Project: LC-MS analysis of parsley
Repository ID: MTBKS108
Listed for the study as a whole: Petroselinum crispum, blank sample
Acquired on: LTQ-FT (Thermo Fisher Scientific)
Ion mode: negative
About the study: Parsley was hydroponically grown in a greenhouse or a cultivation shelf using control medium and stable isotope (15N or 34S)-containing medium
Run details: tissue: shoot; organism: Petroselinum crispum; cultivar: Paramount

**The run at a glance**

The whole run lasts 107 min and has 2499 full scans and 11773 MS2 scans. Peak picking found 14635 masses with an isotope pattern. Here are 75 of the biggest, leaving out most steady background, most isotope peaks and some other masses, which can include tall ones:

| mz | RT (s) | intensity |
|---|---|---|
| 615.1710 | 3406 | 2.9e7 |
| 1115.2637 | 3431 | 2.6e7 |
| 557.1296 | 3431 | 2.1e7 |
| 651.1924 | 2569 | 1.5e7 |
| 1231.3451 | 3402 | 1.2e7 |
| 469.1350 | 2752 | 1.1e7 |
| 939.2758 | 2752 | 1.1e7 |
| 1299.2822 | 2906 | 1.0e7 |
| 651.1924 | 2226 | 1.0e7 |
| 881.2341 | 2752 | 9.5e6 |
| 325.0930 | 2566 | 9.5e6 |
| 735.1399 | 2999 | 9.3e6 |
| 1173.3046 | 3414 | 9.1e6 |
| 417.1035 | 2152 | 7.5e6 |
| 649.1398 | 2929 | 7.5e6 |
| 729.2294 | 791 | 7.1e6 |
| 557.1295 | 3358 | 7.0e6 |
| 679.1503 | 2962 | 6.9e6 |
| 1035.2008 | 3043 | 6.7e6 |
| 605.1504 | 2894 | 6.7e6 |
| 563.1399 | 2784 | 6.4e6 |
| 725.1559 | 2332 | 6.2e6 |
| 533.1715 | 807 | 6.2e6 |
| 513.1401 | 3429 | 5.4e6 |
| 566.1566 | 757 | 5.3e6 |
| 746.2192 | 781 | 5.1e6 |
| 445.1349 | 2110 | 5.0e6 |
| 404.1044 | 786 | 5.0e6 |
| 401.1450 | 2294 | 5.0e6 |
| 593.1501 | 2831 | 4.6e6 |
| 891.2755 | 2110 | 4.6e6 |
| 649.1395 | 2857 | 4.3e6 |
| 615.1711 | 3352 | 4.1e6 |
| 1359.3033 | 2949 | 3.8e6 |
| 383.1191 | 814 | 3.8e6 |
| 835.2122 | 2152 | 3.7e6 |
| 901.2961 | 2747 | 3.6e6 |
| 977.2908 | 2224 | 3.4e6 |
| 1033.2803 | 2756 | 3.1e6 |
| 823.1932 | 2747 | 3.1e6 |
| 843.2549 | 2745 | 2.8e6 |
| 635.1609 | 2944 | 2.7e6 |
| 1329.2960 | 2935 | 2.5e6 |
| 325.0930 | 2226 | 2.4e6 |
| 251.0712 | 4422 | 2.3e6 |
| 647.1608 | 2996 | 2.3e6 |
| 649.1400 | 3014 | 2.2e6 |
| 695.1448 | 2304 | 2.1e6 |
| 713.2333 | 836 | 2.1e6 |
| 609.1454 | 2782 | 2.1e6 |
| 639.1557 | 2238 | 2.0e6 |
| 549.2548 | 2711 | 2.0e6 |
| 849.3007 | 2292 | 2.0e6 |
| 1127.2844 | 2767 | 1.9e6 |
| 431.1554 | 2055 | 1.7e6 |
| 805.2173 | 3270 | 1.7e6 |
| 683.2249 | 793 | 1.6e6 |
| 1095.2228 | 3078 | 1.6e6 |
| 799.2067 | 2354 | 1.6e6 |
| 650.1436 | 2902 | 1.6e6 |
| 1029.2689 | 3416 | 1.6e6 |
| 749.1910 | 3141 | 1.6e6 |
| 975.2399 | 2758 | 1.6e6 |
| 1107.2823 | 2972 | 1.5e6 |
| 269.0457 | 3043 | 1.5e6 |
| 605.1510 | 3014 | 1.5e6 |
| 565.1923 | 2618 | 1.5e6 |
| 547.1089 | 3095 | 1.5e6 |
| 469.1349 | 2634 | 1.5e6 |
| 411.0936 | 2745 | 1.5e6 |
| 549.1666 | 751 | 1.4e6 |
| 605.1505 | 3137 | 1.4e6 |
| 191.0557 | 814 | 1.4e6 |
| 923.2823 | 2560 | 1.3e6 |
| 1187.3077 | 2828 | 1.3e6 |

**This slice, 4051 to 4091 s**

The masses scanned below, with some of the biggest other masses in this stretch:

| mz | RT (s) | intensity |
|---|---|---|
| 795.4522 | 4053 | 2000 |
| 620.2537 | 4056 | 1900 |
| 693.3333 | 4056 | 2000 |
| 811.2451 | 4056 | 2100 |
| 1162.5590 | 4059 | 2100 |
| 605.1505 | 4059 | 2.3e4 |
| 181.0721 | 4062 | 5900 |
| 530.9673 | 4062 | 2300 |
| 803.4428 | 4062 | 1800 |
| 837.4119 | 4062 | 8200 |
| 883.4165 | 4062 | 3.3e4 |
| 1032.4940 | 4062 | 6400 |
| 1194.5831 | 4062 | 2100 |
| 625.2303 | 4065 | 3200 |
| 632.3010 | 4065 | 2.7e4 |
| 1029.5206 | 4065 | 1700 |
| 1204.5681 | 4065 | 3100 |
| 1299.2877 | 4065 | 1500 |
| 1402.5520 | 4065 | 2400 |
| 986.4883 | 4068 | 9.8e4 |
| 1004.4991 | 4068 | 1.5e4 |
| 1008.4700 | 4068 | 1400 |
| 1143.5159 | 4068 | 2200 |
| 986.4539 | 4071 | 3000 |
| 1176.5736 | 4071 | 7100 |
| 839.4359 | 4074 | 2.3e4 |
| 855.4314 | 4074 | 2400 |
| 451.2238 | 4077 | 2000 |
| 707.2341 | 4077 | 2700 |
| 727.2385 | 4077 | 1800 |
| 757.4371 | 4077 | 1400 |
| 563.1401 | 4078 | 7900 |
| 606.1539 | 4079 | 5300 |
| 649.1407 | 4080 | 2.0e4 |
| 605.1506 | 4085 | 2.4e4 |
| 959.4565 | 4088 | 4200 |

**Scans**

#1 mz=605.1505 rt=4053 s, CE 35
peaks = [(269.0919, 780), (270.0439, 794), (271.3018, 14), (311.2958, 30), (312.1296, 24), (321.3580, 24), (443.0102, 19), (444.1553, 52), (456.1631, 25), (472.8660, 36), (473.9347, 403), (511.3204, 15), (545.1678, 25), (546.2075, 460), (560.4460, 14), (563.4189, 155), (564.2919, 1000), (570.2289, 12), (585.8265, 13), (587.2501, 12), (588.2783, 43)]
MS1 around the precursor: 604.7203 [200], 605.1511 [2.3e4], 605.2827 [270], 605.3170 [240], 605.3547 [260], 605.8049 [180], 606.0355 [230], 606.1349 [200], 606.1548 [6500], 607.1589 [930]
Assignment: Composition C28H29O15-; not identified further. A better scan would help confirm this. Much of the strong signal is not assigned to this ion.

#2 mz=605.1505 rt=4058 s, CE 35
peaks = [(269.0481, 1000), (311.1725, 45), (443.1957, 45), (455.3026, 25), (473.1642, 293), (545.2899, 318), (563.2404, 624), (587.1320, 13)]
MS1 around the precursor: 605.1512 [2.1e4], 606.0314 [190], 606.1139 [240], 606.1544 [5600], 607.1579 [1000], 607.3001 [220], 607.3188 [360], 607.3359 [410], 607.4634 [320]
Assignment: Composition C28H29O15-; not identified further. A better scan would help confirm this. Much of the strong signal is not assigned to this ion.

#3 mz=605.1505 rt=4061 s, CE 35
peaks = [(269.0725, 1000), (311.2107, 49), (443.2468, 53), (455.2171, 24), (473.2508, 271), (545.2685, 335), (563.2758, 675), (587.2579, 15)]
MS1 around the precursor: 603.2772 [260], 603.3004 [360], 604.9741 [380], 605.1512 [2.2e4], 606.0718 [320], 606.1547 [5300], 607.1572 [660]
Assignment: Composition C28H29O15-; not identified further. A better scan would help confirm this. Much of the strong signal is not assigned to this ion.

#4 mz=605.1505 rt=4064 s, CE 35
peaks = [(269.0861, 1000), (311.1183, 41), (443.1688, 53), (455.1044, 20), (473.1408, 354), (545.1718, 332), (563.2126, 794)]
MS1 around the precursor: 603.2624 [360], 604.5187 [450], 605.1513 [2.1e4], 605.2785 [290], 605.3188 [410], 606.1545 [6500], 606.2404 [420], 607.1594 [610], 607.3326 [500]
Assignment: Composition C28H29O15-; not identified further. A better scan would help confirm this.

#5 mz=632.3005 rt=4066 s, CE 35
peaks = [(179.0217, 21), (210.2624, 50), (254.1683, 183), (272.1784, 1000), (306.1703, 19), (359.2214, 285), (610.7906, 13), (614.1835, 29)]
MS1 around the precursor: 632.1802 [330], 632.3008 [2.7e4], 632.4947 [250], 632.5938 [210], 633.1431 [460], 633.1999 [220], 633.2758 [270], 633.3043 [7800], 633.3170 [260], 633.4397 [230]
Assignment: Formula candidates: C33H47NO9P- 0.41; C40H42NO6- 0.10.

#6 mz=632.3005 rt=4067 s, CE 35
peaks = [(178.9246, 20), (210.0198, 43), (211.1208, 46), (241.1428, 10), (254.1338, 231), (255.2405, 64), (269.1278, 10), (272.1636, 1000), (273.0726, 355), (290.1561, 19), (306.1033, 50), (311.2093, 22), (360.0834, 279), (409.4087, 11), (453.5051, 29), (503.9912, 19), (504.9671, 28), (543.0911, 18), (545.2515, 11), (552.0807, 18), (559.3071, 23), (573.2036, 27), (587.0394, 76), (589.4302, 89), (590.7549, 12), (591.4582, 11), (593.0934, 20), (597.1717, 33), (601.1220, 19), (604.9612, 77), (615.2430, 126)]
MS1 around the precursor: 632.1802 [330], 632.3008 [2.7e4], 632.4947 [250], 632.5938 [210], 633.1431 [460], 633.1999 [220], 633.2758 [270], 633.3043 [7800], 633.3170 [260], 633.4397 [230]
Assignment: Formula candidates: C32H46N3O8S- 0.25.

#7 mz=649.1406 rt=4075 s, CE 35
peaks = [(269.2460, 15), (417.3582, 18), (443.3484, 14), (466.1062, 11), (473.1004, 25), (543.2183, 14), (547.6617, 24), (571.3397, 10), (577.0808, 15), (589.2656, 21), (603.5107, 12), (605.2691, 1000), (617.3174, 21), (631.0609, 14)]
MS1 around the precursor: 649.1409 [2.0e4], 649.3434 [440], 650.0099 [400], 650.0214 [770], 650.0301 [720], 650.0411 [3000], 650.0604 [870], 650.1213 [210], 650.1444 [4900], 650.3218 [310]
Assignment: Best ion formula, uncertain: C29H29O17-. A better scan would help confirm this. Much of the strong signal is not assigned to this ion.

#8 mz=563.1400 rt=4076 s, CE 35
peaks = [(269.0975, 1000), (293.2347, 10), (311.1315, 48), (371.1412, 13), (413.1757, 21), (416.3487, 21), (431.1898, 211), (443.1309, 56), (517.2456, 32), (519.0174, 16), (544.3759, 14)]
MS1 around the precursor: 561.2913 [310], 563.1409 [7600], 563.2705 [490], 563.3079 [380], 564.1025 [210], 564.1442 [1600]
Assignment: Tentatively Apiin, O=c1cc(-c2ccc(O)cc2)oc2cc(OC3OC(CO)C(O)C(O)C3OC3OCC(O)(CO)C3O)cc(O)c12 or a related isomer (C26H28O14, [M-H]-). A better scan would help confirm this. Confidence 0.57.
Peak formulas, by exact mass: m/z 269.0975 C20H13O-
Possible structures for C26H28O14 [M-H]- (probability): Apiin, O=c1cc(-c2ccc(O)cc2)oc2cc(OC3OC(CO)C(O)C(O)C3OC3OCC(O)(CO)C3O)cc(O)c12 (16%) | none of these (84%)

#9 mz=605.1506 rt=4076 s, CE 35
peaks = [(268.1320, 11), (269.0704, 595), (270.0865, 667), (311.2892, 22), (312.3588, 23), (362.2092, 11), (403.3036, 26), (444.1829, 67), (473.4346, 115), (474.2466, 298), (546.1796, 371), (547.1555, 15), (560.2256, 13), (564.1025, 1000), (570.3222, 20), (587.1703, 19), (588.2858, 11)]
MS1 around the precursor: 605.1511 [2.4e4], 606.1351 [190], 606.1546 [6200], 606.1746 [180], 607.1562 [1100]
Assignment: Best ion formula, uncertain: C28H29O15-. A better scan would help confirm this. Much of the strong signal is not assigned to this ion.

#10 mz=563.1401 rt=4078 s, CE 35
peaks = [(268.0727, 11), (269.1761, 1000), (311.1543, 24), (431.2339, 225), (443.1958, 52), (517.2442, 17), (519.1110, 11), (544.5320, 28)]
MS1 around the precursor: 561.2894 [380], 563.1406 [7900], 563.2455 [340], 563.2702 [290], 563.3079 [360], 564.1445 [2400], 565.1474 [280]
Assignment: Best ion formula, uncertain: C26H27O14-. A better scan would help confirm this.

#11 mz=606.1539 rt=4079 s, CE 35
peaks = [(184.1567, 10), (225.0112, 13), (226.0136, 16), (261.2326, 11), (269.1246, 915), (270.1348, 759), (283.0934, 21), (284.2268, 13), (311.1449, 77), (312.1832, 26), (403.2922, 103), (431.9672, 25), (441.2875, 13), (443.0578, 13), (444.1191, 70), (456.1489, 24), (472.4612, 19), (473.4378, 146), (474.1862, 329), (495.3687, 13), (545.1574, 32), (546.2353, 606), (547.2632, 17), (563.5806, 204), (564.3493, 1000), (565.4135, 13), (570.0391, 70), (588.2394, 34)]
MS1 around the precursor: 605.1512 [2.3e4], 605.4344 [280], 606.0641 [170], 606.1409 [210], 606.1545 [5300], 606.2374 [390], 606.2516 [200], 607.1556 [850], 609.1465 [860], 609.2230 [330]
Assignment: Best ion formula, uncertain: C28H29O15-. What was isolated is the M+1 isotope of that ion.

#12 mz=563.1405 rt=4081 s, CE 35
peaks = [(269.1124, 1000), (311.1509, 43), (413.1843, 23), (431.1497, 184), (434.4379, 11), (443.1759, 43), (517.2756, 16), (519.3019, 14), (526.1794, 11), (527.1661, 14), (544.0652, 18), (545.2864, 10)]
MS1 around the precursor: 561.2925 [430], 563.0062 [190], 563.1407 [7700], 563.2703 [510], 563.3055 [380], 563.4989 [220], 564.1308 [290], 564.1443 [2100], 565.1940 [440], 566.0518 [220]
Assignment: Best ion formula, uncertain: C26H27O14-. A better scan would help confirm this. Much of the strong signal is not assigned to this ion.

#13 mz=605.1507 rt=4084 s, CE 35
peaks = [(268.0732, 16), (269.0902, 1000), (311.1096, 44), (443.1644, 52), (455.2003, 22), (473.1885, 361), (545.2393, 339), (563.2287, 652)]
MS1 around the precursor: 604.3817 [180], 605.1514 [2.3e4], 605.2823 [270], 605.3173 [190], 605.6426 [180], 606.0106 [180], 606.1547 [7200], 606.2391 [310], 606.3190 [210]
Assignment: Best ion formula, uncertain: C28H29O15-. A better scan would help confirm this. Much of the strong signal is not assigned to this ion.

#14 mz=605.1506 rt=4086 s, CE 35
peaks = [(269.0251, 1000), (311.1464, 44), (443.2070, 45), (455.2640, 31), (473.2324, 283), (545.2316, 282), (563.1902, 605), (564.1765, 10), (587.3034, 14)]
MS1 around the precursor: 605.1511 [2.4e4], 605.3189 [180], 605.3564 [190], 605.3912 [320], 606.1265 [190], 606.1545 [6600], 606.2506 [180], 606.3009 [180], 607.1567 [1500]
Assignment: Best ion formula, uncertain: C28H29O15-. A better scan would help confirm this. Much of the strong signal is not assigned to this ion.

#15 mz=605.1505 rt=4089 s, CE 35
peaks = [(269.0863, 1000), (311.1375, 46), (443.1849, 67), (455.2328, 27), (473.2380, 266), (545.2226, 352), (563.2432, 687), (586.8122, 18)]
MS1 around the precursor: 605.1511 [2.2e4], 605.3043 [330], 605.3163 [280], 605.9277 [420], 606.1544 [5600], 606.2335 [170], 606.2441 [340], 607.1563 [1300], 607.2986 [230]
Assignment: Best ion formula, uncertain: C28H29O15-. A better scan would help confirm this. Much of the strong signal is not assigned to this ion.

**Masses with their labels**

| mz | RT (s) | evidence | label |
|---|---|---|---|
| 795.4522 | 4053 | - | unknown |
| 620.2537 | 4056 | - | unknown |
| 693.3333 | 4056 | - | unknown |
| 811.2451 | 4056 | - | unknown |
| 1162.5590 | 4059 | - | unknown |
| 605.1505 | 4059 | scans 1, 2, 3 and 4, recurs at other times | probably C28H29O15- (the spectrum may be mixed) (perhaps background, or a peak's tail) |
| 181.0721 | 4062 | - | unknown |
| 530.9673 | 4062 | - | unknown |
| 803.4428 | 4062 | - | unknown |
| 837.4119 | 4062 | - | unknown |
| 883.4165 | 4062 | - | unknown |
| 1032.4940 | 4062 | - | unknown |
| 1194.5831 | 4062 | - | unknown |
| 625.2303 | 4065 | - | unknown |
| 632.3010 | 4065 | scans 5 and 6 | unknown |
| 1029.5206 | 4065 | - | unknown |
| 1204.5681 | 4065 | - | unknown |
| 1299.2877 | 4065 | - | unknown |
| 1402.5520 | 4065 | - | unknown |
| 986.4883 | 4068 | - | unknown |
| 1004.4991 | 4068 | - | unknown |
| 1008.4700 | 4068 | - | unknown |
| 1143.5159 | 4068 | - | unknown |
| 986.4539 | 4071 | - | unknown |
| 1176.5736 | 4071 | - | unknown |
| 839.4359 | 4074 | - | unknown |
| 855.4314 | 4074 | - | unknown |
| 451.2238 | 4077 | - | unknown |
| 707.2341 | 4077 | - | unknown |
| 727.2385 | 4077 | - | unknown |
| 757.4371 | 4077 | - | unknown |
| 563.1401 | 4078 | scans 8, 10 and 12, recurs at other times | tentatively Apiin or an isomer, C26H28O14 [M-H]- (perhaps background, or a peak's tail) |
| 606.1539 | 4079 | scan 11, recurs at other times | perhaps an isotope peak of C28H29O15- (perhaps background, or a peak's tail) |
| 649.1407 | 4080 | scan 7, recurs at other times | tentatively C29H29O17- (the spectrum may be mixed) (perhaps background, or a peak's tail) |
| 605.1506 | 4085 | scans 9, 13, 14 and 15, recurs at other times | tentatively C28H29O15- (the spectrum may be mixed) (perhaps background, or a peak's tail) |
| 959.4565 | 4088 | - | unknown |